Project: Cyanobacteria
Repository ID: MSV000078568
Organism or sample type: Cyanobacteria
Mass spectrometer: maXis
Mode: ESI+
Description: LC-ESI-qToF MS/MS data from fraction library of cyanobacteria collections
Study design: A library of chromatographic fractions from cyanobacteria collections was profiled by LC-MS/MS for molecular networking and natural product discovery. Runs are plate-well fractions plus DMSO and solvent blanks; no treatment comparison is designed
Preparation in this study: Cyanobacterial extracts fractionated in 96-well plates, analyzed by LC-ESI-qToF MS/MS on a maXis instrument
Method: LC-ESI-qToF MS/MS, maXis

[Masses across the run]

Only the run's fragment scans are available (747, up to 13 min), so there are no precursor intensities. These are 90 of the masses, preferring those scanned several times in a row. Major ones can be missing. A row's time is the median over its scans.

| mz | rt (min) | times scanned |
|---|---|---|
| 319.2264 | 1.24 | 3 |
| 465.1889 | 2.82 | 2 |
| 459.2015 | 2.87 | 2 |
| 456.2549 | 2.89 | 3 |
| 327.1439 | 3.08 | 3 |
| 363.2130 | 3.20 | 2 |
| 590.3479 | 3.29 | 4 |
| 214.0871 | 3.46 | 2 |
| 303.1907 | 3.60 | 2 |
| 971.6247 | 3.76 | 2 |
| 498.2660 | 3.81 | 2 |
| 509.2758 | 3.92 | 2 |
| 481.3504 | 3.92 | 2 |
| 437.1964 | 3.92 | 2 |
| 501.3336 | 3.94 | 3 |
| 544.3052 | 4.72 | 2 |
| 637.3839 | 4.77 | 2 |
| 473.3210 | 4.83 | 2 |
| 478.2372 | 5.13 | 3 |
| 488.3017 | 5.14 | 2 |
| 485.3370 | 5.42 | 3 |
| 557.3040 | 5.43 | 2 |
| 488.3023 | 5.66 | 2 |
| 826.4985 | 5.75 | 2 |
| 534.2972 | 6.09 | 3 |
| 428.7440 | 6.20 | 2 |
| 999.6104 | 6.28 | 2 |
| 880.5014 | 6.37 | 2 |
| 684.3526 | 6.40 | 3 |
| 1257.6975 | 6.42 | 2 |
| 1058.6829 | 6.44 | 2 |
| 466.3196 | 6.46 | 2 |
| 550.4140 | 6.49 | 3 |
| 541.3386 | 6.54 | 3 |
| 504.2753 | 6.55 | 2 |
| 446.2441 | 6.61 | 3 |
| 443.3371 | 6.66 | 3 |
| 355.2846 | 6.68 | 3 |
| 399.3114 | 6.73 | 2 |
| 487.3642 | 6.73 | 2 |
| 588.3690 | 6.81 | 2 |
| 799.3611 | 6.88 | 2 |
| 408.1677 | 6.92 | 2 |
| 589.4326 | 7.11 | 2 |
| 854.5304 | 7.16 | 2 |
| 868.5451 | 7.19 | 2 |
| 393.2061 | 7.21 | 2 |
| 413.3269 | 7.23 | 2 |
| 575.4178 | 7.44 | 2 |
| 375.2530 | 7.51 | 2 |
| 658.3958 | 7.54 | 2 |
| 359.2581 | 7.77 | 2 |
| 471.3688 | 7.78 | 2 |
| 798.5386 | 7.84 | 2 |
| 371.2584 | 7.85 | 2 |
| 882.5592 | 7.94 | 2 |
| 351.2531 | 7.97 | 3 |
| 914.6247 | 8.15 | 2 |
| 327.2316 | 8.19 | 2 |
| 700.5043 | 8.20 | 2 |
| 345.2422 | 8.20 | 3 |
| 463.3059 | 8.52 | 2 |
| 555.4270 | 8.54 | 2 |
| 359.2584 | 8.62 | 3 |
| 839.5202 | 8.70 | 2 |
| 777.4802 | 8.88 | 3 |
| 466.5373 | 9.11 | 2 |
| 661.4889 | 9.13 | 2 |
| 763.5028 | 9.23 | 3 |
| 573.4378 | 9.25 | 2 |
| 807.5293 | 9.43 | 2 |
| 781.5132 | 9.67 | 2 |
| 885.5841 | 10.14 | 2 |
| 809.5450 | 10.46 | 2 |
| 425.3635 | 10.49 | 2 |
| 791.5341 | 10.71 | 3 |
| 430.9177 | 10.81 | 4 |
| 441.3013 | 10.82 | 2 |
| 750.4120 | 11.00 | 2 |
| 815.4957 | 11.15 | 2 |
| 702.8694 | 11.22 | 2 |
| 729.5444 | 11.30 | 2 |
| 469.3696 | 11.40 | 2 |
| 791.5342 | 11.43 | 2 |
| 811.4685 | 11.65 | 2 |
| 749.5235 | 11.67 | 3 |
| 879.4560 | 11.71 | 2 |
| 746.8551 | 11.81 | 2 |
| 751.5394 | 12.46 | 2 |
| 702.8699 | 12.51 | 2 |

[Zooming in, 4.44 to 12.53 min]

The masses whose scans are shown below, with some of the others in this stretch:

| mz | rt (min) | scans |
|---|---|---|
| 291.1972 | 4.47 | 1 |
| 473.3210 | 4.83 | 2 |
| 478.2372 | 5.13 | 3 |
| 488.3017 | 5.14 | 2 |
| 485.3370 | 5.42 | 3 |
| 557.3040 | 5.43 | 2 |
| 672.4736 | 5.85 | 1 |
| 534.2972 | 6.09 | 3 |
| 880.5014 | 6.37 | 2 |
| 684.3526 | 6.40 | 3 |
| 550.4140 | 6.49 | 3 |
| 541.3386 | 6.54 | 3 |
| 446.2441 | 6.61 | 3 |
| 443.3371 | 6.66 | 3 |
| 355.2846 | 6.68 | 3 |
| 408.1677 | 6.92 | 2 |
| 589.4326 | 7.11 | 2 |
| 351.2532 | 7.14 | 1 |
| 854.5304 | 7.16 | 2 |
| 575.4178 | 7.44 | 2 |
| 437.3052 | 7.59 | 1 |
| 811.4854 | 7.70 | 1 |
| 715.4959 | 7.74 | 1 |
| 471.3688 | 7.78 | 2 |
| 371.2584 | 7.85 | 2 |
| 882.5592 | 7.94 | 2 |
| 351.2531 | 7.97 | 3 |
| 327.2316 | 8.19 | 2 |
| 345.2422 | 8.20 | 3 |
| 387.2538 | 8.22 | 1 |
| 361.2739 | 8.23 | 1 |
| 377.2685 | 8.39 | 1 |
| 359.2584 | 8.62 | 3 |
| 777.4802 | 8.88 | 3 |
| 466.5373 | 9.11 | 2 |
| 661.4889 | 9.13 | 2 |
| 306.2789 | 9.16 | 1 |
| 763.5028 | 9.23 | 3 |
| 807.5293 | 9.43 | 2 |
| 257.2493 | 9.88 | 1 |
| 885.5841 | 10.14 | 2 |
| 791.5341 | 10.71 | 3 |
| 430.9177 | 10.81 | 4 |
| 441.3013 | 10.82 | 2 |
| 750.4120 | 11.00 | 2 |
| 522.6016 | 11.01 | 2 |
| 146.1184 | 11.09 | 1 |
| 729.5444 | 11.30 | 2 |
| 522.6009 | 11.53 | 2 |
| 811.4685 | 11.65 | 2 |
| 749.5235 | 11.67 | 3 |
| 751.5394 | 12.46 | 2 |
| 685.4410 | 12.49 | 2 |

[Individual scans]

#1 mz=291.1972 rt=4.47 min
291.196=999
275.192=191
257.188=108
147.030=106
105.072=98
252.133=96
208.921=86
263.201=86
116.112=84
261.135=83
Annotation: Tentative composition C18H27O3+. This scan alone may not settle the call.

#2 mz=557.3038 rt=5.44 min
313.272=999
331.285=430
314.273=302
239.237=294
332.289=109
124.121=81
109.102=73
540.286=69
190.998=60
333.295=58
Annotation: Tentative composition C25H49O11S+. This scan alone may not settle the call. Estimated probability 0.54.
Peak assignments: m/z 109.102 C8H13+ | m/z 239.237 C16H31O+ | m/z 313.272 C19H37O3+ | m/z 331.285 C19H39O4+

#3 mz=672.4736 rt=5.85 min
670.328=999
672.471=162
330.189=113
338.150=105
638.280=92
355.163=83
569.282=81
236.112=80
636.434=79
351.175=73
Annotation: Tentative composition C37H62N5O6+. Another ion of the same compound would help confirm this.

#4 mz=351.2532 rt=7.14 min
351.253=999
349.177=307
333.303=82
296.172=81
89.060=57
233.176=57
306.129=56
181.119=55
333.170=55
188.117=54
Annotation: Tentative composition C19H36NaO4+. Another ion of the same compound would help confirm this.

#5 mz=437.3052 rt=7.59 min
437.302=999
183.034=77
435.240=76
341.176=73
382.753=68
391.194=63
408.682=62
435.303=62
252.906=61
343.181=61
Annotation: Tentative composition C27H42NaO3+. Another ion of the same compound would help confirm this.

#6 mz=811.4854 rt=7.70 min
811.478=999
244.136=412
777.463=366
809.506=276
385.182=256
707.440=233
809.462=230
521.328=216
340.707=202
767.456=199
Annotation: Tentative composition C42H68N4NaO10+. Another ion of the same compound would help confirm this. Estimated probability 0.77.

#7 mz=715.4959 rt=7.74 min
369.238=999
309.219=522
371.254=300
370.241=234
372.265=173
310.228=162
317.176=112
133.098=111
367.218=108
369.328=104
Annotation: Tentative composition C44H68NaO6+. This scan alone may not settle the call. Estimated probability 0.53.

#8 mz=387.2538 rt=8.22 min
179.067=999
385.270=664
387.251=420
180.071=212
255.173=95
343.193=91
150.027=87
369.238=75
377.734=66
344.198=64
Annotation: Tentative composition C24H35O4+. This scan alone may not settle the call. Much of the strong signal is not assigned to this ion.

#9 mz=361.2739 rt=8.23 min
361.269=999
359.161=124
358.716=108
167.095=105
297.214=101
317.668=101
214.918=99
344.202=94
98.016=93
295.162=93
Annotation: Tentative composition C21H38NaO3+. Another ion of the same compound would help confirm this.

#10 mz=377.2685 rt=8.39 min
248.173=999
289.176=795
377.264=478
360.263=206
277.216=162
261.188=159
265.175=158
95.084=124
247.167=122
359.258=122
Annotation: Tentative composition C23H37O4+. Another ion of the same compound would help confirm this. Estimated probability 0.54.
Peak assignments: m/z 95.084 C7H11+ | m/z 247.167 C16H23O2+ loss of C7H14O2 | m/z 261.188 C17H25O2+ loss of C6H12O2 | m/z 277.216 C18H29O2+ loss of C5H8O2 | m/z 289.176 C18H25O3+ loss of C5H12O | m/z 359.258 C23H35O3+ loss of H2O | m/z 377.264 precursor

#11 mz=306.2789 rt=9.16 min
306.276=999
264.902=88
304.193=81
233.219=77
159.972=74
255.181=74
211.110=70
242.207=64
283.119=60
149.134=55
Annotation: Tentative composition C18H37NNaO+. Another ion of the same compound would help confirm this.

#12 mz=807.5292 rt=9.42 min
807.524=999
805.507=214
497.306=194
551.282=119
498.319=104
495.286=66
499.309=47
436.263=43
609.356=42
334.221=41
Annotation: Tentative composition C44H81KO8P+. Another ion of the same compound would help confirm this. Estimated probability 0.72.

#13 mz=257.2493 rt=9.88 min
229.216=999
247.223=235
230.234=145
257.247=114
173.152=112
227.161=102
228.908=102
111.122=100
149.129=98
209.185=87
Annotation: [M+H]+ of C16H32O2; a weak lead is Ethyl myristate, CCCCCCCCCCCCCC(=O)OCC or something close to it. Estimated probability 0.56.
Peak assignments: m/z 173.152 C10H21O2+ loss of C6H12 | m/z 229.216 C14H29O2+ loss of C2H4 | m/z 257.247 precursor

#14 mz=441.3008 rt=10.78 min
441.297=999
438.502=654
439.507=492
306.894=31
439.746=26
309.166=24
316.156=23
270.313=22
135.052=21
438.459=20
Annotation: Tentative composition C26H42NaO4+. This scan alone may not settle the call. Much of the strong signal is not assigned to this ion.

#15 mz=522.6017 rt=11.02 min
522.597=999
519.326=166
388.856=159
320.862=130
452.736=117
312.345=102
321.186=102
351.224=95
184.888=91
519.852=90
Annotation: Tentative composition C36H76N+. This scan alone may not settle the call.

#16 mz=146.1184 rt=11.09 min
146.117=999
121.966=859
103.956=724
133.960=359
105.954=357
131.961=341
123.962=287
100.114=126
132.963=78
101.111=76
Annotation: Reads as inorganic or metal-containing ion. Estimated probability 0.80.

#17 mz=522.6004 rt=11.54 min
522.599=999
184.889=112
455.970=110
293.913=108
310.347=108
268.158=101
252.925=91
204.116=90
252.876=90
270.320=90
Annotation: Tentative composition C36H76N+. This scan alone may not settle the call.

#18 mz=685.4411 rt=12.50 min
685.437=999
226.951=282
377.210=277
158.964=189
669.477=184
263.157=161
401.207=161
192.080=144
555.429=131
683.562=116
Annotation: Tentative composition C42H63NaO4P+. Another ion of the same compound would help confirm this.

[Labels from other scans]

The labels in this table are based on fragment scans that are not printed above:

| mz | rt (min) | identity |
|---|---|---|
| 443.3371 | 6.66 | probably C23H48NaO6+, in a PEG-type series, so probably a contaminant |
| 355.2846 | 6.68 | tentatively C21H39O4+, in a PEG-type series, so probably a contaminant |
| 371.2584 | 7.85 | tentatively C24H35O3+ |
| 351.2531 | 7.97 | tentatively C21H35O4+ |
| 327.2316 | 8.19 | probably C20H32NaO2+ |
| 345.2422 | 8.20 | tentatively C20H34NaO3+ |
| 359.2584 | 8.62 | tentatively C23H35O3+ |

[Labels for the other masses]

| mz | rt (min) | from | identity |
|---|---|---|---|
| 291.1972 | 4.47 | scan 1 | tentatively C18H27O3+ |
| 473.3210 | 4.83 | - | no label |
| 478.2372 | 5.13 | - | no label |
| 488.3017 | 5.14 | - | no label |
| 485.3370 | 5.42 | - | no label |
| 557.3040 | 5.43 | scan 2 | tentatively C25H49O11S+ |
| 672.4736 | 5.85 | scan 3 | tentatively C37H62N5O6+ |
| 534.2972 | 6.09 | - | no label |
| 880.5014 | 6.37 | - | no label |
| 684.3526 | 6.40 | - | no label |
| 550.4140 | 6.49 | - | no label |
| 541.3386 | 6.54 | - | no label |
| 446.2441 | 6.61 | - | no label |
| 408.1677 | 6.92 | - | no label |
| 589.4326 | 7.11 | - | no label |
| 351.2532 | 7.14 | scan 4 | tentatively C19H36NaO4+ |
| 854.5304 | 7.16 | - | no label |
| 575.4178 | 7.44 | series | probably a PEG-type polymer or detergent, in a series 44.026 Da apart in neutral mass |
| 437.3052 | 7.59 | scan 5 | tentatively C27H42NaO3+ |
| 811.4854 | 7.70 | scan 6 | tentatively C42H68N4NaO10+ |
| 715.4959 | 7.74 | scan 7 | tentatively C44H68NaO6+ |
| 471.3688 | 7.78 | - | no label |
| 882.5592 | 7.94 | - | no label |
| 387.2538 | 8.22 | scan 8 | tentatively C24H35O4+ (the spectrum may be mixed) |
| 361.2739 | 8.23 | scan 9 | tentatively C21H38NaO3+ |
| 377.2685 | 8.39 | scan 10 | tentatively C23H37O4+ |
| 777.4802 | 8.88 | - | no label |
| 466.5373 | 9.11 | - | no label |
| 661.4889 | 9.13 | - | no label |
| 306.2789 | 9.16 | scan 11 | tentatively C18H37NNaO+ |
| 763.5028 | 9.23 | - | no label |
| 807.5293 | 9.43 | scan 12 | tentatively C44H81KO8P+ |
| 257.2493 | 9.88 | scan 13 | tentatively Ethyl myristate or an isomer, C16H32O2 [M+H]+ |
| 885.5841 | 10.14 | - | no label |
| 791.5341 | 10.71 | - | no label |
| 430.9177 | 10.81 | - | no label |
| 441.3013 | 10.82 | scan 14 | tentatively C26H42NaO4+ (the spectrum may be mixed) |
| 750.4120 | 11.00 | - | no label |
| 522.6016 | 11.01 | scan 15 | tentatively C36H76N+ |
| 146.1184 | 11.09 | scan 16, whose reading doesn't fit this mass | no label |
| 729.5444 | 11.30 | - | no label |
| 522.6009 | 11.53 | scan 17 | tentatively C36H76N+ |
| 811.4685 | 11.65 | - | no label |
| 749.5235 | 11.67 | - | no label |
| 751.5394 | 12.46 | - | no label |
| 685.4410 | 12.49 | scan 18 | tentatively C42H63NaO4P+ |